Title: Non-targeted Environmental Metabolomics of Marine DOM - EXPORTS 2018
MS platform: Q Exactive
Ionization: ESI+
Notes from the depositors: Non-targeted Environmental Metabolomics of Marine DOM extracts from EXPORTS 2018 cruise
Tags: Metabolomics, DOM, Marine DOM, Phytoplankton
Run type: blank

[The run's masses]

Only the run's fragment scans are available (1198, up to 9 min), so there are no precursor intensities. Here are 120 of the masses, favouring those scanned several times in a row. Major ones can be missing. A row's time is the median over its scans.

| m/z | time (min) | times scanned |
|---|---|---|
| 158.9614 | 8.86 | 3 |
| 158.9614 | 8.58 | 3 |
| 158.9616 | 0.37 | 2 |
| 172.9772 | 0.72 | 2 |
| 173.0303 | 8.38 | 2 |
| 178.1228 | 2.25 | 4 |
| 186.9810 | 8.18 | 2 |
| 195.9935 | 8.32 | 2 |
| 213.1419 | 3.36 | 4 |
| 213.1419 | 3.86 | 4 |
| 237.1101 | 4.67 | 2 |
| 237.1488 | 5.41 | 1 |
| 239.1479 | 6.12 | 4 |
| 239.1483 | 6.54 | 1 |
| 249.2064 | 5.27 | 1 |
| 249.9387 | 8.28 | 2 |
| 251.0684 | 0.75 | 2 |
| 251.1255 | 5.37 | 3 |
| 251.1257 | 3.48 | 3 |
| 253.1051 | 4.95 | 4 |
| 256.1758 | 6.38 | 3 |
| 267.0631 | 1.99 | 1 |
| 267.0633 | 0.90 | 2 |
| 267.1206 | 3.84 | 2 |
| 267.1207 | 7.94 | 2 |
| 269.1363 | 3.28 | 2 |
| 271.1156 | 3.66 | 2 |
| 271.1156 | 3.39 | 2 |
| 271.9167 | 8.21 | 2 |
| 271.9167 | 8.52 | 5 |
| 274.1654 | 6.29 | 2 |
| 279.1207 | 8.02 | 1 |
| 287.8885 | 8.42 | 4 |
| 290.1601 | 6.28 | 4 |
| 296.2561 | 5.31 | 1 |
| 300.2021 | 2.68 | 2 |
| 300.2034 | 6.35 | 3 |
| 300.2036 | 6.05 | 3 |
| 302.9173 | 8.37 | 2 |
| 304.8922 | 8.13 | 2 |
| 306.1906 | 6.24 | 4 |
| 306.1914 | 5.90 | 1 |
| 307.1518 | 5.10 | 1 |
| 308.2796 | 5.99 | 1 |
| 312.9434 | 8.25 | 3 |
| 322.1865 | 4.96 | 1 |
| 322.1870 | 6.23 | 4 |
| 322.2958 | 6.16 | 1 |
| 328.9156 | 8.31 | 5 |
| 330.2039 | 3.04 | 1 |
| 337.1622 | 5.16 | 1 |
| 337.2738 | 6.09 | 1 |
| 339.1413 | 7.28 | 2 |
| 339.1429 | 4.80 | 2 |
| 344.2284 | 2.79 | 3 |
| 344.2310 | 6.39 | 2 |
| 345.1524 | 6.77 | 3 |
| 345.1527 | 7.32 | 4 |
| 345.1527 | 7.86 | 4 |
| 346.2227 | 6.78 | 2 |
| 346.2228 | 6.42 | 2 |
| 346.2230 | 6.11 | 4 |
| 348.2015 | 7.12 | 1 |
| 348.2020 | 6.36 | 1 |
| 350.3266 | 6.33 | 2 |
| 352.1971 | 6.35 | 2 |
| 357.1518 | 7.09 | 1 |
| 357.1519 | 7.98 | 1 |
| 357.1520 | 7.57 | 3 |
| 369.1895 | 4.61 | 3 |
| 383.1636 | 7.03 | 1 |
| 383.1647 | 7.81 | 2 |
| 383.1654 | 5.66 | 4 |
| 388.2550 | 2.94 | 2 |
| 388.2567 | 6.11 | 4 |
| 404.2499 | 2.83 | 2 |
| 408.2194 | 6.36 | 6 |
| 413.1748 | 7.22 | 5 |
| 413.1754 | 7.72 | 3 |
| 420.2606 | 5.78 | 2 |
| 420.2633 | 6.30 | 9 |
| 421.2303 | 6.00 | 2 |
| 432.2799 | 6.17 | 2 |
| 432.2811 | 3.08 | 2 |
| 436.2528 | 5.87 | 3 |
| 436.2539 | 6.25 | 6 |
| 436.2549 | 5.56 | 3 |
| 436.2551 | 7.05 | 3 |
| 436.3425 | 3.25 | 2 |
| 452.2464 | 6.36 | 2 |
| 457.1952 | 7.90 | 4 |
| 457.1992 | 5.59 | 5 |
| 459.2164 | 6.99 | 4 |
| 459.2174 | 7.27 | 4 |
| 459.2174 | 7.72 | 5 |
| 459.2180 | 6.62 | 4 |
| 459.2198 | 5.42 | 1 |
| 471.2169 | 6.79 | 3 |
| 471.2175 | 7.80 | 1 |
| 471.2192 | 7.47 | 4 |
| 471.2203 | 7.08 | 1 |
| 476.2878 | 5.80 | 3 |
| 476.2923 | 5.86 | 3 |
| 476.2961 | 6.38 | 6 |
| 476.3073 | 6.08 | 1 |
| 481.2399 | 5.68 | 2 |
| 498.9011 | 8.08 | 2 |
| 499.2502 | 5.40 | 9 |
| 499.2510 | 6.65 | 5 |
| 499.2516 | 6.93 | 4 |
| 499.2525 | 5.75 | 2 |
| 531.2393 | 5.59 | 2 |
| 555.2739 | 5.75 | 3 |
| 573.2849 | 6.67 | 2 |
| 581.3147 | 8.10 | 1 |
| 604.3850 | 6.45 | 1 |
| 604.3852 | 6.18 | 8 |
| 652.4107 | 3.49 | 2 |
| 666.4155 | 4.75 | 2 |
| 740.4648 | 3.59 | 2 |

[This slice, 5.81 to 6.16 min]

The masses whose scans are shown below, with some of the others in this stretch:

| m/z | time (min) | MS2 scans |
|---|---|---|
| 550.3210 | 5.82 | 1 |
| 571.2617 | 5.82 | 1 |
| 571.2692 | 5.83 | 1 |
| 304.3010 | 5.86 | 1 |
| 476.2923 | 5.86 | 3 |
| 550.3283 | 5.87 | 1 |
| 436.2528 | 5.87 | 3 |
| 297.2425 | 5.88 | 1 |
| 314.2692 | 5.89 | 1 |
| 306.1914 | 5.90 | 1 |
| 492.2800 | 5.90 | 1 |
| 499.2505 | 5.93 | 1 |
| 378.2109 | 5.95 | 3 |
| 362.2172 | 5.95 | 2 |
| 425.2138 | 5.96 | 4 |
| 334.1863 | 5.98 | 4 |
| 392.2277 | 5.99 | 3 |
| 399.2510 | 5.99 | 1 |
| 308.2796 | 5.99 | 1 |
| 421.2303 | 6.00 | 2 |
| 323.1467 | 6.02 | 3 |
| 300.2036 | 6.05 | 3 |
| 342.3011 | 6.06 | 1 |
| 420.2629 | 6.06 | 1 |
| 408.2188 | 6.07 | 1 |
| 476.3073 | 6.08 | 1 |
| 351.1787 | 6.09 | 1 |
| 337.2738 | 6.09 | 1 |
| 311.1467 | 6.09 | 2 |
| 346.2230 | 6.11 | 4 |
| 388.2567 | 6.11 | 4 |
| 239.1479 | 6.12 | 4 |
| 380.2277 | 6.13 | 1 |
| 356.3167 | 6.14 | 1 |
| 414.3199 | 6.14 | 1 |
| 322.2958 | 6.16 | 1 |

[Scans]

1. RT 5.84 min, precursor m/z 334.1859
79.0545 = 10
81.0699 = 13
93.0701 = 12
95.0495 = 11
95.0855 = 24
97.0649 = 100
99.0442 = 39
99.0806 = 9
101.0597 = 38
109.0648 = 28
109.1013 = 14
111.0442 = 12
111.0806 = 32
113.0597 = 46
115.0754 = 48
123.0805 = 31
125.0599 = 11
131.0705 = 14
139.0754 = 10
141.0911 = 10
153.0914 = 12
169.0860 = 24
Fragment formulas: 115.0754 C6H11O2+, 97.0649 C6H9O+. Ion C15H28NO7+, likely [M+NH4]+ of C15H24O7; structure open. Confidence 0.87.

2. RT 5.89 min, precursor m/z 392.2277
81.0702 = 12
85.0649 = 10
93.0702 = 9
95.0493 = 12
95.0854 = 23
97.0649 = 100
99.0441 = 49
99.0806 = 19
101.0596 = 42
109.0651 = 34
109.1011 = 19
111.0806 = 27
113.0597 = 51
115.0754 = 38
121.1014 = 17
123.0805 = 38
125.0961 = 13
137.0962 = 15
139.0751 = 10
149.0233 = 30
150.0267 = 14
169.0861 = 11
Fragment formulas: 115.0754 C6H11O2+, 113.0597 C6H9O2+, 109.0651 C7H9O+, 101.0596 C5H9O2+, 99.0441 C5H7O2+, 97.0649 C6H9O+. Ion C18H34NO8+, likely [M+NH4]+ of C18H30O8; structure open. Confidence 0.94.
Possible structures for C18H30O8 [M+NH4]+ (probability):
  CC(OCC1CO1)C(OCC1CO1)C(OCC1CO1)C(C)OCC1CO1 (0.07)
  C(OCC(COCC1CO1)C(COCC1CO1)COCC1CO1)C1CO1 (0.04)
  not listed (0.89)

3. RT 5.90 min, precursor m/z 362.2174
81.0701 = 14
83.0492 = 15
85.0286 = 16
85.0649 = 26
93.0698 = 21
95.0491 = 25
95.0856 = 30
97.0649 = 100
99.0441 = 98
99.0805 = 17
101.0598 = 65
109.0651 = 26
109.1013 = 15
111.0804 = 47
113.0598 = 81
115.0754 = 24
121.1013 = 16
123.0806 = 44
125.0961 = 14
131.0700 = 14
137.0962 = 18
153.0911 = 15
Ion C17H32NO7+, likely [M+NH4]+ of C17H28O7; structure open. Confidence 0.84.

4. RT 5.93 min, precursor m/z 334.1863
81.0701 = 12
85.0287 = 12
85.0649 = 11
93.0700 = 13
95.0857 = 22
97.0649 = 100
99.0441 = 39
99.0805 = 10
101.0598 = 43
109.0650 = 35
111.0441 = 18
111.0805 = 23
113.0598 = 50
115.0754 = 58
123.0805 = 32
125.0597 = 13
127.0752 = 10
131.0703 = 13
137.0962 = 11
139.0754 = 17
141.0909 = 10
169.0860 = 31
Peaks explained: 115.0754 C6H11O2+, 113.0598 C6H9O2+, 109.0650 C7H9O+, 101.0598 C5H9O2+, 99.0441 C5H7O2+, 97.0649 C6H9O+. Ion C15H28NO7+, likely [M+NH4]+ of C15H24O7; structure open. Confidence 0.93.

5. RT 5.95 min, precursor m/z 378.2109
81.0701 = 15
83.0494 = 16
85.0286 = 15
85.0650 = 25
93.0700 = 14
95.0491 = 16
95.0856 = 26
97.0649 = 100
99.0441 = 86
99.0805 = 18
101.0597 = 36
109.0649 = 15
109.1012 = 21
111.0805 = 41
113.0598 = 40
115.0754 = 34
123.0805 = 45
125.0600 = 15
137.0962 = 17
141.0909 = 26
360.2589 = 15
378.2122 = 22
Fragments: 111.0805 C7H11O+, 99.0441 C5H7O2+, 97.0649 C6H9O+. Ion formula C17H32NO8+; adduct and structure open. Confidence 0.95.
Possible structures for C17H28O8 [M+NH4]+ (probability):
  C(OCC(COCC1CO1)(COCC1CO1)COCC1CO1)C1CO1 (0.25)
  not listed (0.75)

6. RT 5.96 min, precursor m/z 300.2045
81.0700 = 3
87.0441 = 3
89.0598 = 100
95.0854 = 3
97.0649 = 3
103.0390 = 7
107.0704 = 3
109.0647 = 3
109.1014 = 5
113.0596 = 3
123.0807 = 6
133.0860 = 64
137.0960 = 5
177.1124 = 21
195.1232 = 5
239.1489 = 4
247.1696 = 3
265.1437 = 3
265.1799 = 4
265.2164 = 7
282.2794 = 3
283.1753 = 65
Fragments with one fitting formula: 109.1014 C8H13+, 89.0598 C4H9O2+. Often a marker: 89.0598 (polyethylene glycol unit); isomers are possible. No formula scored well. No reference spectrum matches.

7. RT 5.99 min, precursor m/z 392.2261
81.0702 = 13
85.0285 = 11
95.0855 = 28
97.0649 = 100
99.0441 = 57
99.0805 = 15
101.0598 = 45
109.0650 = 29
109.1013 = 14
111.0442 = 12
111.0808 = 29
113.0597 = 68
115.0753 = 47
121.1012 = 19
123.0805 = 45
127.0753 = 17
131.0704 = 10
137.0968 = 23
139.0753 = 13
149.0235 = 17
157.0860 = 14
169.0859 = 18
Assigned ions: 115.0753 C6H11O2+, 113.0597 C6H9O2+, 99.0441 C5H7O2+, 97.0649 C6H9O+. Ion formula probably C18H34NO8+. Confidence 0.64.

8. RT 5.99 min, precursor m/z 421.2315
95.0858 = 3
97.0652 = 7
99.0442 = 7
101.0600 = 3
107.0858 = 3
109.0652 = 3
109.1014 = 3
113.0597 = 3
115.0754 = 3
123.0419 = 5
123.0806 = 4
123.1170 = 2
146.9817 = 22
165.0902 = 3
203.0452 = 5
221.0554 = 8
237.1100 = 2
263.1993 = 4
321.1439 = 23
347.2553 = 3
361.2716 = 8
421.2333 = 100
Tentatively Tri(butoxyethyl)phosphate, CCCCOCCOP(=O)(OCCOCCCC)OCCOCCCC (C18H39O7P, [M+Na]+). Confidence 0.62.
Possible structures for C18H39O7P [M+Na]+ (probability):
  Tri(butoxyethyl)phosphate, CCCCOCCOP(=O)(OCCOCCCC)OCCOCCCC (0.62)
  not listed (0.38)

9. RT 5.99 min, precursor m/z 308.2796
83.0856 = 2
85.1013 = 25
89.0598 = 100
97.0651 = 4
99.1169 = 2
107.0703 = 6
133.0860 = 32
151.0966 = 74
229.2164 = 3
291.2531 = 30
Neutral losses: NH3 to 291.2531. Fragment formulas: 291.2531 C16H35O4+, 151.0966 C6H15O4+. [M+NH4]+ of C16H34O4; a weak lead is 2-[2-(2-decoxyethoxy)ethoxy]ethanol, CCCCCCCCCCOCCOCCOCCO or something close to it. Confidence 0.56. Likely class: Organooxygen compounds.

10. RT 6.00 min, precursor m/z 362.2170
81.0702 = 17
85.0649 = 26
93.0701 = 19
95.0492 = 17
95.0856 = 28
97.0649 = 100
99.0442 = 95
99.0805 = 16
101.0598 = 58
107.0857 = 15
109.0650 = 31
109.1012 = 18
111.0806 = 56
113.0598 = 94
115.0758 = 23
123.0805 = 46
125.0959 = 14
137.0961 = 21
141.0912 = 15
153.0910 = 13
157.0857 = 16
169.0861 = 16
Assigned ions: 99.0442 C5H7O2+, 97.0649 C6H9O+. Ion C17H32NO7+, likely [M+NH4]+ of C17H28O7; structure open. Confidence 0.85.

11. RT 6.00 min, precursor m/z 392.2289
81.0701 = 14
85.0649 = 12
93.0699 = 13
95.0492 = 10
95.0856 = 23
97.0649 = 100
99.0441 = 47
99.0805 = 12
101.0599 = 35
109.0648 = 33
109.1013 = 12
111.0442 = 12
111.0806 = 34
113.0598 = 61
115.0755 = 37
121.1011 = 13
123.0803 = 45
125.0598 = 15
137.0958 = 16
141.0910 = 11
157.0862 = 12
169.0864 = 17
Peaks explained: 113.0598 C6H9O2+, 97.0649 C6H9O+. Ion formula probably C18H34NO8+. Confidence 0.64.

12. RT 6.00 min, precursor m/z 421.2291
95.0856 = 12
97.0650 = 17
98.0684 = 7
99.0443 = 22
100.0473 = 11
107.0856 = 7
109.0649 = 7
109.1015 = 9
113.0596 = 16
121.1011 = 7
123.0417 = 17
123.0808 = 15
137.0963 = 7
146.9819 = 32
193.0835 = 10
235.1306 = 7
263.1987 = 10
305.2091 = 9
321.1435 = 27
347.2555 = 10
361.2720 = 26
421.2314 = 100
Fragments with one fitting formula: 113.0596 C6H9O2+, 109.1015 C8H13+, 99.0443 C5H7O2+, 97.0650 C6H9O+, 95.0856 C7H11+. No formula scored well. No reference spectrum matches.

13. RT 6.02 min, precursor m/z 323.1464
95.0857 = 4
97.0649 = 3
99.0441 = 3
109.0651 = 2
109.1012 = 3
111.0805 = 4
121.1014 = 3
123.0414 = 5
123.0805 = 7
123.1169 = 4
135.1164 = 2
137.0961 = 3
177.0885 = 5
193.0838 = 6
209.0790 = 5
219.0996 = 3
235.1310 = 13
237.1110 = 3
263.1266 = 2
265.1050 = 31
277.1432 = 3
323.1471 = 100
Neutral losses: C6H10O4 to 177.0885. Peaks explained: 265.1050 C12H18NaO5+, 235.1310 C12H20NaO3+. Ion C15H24NaO6+, likely [M+Na]+ of C15H24O6; structure open. Confidence 0.85.

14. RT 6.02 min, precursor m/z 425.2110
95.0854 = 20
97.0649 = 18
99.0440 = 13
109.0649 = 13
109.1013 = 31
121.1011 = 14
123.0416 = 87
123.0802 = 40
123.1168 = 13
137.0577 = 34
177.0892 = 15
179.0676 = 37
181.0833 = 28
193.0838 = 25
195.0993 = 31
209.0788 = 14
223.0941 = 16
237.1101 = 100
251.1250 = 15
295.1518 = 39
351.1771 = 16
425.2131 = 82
Fragments with one fitting formula: 121.1011 C9H13+, 109.1013 C8H13+, 99.0440 C5H7O2+, 97.0649 C6H9O+, 95.0854 C7H11+. No formula scored well. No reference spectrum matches.

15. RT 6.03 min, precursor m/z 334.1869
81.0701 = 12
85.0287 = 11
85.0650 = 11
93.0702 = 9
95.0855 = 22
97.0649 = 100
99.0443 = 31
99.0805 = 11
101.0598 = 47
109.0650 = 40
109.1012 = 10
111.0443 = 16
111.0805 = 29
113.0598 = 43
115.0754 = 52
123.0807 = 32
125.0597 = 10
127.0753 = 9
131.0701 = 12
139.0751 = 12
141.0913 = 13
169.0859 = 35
Fragment formulas: 115.0754 C6H11O2+, 101.0598 C5H9O2+, 97.0649 C6H9O+. Ion C15H28NO7+, likely [M+NH4]+ of C15H24O7; structure open. Confidence 0.93.

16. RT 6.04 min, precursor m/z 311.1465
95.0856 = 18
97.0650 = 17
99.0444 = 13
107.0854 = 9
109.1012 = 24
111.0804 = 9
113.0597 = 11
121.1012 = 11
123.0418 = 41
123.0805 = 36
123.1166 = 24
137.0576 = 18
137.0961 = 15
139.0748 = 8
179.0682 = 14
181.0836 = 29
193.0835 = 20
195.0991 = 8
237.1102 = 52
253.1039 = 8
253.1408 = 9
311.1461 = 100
Fragment formulas: 237.1102 C11H18NaO4+, 181.0836 C8H14NaO3+. Ion C14H24NaO6+, likely [M+Na]+ of C14H24O6; structure open. Confidence 0.80.

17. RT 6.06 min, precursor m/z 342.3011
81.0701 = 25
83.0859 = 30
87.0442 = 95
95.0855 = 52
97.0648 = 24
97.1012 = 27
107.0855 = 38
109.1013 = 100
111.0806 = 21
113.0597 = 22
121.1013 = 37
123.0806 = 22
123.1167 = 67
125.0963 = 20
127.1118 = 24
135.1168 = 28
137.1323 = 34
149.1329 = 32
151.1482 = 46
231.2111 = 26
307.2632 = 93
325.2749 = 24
Fragment formulas: 109.1013 C8H13+, 87.0442 C4H7O2+. Ion C20H40NO3+, likely [M+NH4]+ of C20H36O3; structure open. Confidence 0.88.

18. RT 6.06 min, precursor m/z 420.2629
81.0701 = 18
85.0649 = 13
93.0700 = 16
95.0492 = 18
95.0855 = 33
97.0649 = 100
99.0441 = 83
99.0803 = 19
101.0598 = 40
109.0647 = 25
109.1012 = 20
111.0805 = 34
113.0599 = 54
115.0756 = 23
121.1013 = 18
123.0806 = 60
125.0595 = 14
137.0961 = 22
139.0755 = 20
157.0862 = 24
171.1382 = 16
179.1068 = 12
Fragments with one fitting formula: 113.0599 C6H9O2+, 111.0805 C7H11O+, 101.0598 C5H9O2+, 99.0441 C5H7O2+, 97.0649 C6H9O+. No formula scored well. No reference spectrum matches.

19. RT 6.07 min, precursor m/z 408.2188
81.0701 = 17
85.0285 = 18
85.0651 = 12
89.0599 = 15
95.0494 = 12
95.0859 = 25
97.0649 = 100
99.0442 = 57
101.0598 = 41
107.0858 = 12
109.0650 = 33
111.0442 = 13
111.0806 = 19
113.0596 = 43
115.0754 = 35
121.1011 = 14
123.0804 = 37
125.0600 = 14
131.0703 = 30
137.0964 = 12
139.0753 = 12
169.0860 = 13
Fragments with one fitting formula: 115.0754 C6H11O2+, 113.0596 C6H9O2+, 101.0598 C5H9O2+, 99.0442 C5H7O2+, 97.0649 C6H9O+. No formula scored well. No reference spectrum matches.

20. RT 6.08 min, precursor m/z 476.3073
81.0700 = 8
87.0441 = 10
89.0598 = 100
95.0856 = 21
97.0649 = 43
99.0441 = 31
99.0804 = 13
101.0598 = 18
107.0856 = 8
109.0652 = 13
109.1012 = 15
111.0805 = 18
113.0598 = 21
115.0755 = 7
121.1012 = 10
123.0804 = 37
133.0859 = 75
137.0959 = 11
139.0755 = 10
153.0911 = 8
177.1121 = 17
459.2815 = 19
Neutral losses: NH3 to 459.2815. Fragments: 133.0859 C6H13O3+, 97.0649 C6H9O+, 89.0598 C4H9O2+. Likely decaethylene glycol, OCCOCCOCCOCCOCCOCCOCCOCCOCCOCCO (C20H42O11, [M+NH4]+). Confidence 0.85.
Possible structures for C20H42O11 [M+NH4]+ (probability):
  decaethylene glycol, OCCOCCOCCOCCOCCOCCOCCOCCOCCOCCO (0.85)
  not listed (0.15)

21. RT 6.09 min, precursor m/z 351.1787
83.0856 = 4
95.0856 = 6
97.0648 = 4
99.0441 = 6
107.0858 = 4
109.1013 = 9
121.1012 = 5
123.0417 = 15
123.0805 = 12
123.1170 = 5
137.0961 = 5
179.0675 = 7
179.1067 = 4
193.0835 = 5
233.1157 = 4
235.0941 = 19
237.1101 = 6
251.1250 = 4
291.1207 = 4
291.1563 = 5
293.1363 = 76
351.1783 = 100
Peaks explained: 293.1363 C14H22NaO5+, 237.1101 C11H18NaO4+, 235.0941 C11H16NaO4+, 179.0675 C8H12NaO3+, 109.1013 C8H13+, 95.0856 C7H11+. Ion C17H28NaO6+, likely [M+Na]+ of C17H28O6; structure open. Confidence 0.82.

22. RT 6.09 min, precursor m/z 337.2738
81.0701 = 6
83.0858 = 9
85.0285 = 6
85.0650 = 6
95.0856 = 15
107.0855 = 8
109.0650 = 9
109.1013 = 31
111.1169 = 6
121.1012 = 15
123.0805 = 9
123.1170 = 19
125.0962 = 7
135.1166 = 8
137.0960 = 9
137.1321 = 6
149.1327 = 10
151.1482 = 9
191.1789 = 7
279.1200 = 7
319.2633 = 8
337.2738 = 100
Ion formula C21H37O3+; adduct and structure open. Confidence 0.98.

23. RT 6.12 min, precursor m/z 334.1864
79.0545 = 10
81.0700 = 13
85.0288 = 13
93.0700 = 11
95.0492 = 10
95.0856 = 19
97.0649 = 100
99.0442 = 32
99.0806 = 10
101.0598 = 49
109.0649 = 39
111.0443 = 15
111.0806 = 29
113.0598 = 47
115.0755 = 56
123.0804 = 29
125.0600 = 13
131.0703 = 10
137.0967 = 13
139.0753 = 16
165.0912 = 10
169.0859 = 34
Fragment formulas: 115.0755 C6H11O2+, 101.0598 C5H9O2+, 97.0649 C6H9O+. Ion C15H28NO7+, likely [M+NH4]+ of C15H24O7; structure open. Confidence 0.93.

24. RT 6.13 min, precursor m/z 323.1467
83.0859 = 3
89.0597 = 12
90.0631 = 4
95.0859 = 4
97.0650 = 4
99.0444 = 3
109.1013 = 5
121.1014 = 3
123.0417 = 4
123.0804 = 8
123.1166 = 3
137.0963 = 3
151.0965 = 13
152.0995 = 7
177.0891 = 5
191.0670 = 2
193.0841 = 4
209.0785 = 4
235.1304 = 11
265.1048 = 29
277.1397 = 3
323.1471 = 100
Assigned ions: 265.1048 C12H18NaO5+, 151.0965 C6H15O4+, 89.0597 C4H9O2+. Ion C15H24NaO6+, likely [M+Na]+ of C15H24O6; structure open. Confidence 0.95.
Possible structures for C15H24O6 [M+Na]+ (probability):
  C=C(C)C1(O)C2OC(C)(C)OC2COC12COC(C)(C)O2 (0.08)
  C=CCOC1C(C2COC(C)(C)O2)OC2OC(C)(C)OC21 (0.04)
  not listed (0.88)

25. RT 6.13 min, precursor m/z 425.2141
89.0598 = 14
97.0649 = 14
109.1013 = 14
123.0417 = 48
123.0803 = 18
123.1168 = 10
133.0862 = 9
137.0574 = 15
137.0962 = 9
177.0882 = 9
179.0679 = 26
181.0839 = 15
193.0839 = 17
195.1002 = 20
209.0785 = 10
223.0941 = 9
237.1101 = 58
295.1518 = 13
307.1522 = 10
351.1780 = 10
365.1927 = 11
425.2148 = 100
Neutral losses: C2H4O2 to 365.1927. Ion C20H34NaO8+, likely [M+Na]+ of C20H34O8; structure open. Confidence 0.89.

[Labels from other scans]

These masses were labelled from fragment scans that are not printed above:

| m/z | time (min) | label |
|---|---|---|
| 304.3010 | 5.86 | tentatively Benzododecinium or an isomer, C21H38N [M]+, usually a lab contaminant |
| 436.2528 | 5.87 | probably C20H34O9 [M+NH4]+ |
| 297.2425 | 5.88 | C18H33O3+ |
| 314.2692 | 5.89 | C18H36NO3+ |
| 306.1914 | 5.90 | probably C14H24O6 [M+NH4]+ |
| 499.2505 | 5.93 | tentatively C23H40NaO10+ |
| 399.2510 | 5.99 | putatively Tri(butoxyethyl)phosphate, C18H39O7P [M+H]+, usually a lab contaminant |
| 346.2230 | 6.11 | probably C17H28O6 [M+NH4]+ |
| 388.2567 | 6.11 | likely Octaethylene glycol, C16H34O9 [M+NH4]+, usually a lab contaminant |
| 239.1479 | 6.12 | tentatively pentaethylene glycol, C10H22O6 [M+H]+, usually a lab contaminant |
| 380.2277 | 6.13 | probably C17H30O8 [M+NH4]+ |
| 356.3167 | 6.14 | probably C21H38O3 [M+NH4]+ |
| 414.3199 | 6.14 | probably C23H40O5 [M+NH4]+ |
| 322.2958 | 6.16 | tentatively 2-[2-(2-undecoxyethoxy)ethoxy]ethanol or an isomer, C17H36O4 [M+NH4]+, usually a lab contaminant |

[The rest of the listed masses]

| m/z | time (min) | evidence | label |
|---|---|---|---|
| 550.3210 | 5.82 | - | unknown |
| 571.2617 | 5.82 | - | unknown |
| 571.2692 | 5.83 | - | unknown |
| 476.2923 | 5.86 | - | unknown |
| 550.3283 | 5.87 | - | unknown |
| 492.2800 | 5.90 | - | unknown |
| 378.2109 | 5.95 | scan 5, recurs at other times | C17H32NO8+ (perhaps background, or a peak's tail) |
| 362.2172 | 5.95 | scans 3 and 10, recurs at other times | probably C17H28O7 [M+NH4]+ (perhaps background, or a peak's tail) |
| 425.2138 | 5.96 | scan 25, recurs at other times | probably C20H34O8 [M+Na]+ (perhaps background, or a peak's tail) |
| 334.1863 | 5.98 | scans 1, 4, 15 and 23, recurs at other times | probably C15H24O7 [M+NH4]+ (perhaps background, or a peak's tail) |
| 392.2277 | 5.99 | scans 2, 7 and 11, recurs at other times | probably C18H30O8 [M+NH4]+ (perhaps background, or a peak's tail) |
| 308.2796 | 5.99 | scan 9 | tentatively 2-[2-(2-decoxyethoxy)ethoxy]ethanol or an isomer, C16H34O4 [M+NH4]+, usually a lab contaminant |
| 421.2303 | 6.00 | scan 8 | tentatively Tri(butoxyethyl)phosphate, C18H39O7P [M+Na]+, usually a lab contaminant |
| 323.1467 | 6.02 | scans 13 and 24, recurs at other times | probably C15H24O6 [M+Na]+ (perhaps background, or a peak's tail) |
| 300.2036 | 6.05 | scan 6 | unknown |
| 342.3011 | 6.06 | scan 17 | probably C20H36O3 [M+NH4]+ |
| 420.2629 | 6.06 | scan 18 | unknown |
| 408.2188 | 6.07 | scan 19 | unknown |
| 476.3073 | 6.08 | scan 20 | likely decaethylene glycol, C20H42O11 [M+NH4]+, usually a lab contaminant |
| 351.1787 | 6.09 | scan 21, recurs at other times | probably C17H28O6 [M+Na]+ (perhaps background, or a peak's tail) |
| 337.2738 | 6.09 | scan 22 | C21H37O3+ |
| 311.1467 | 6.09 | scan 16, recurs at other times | probably C14H24O6 [M+Na]+ (perhaps background, or a peak's tail) |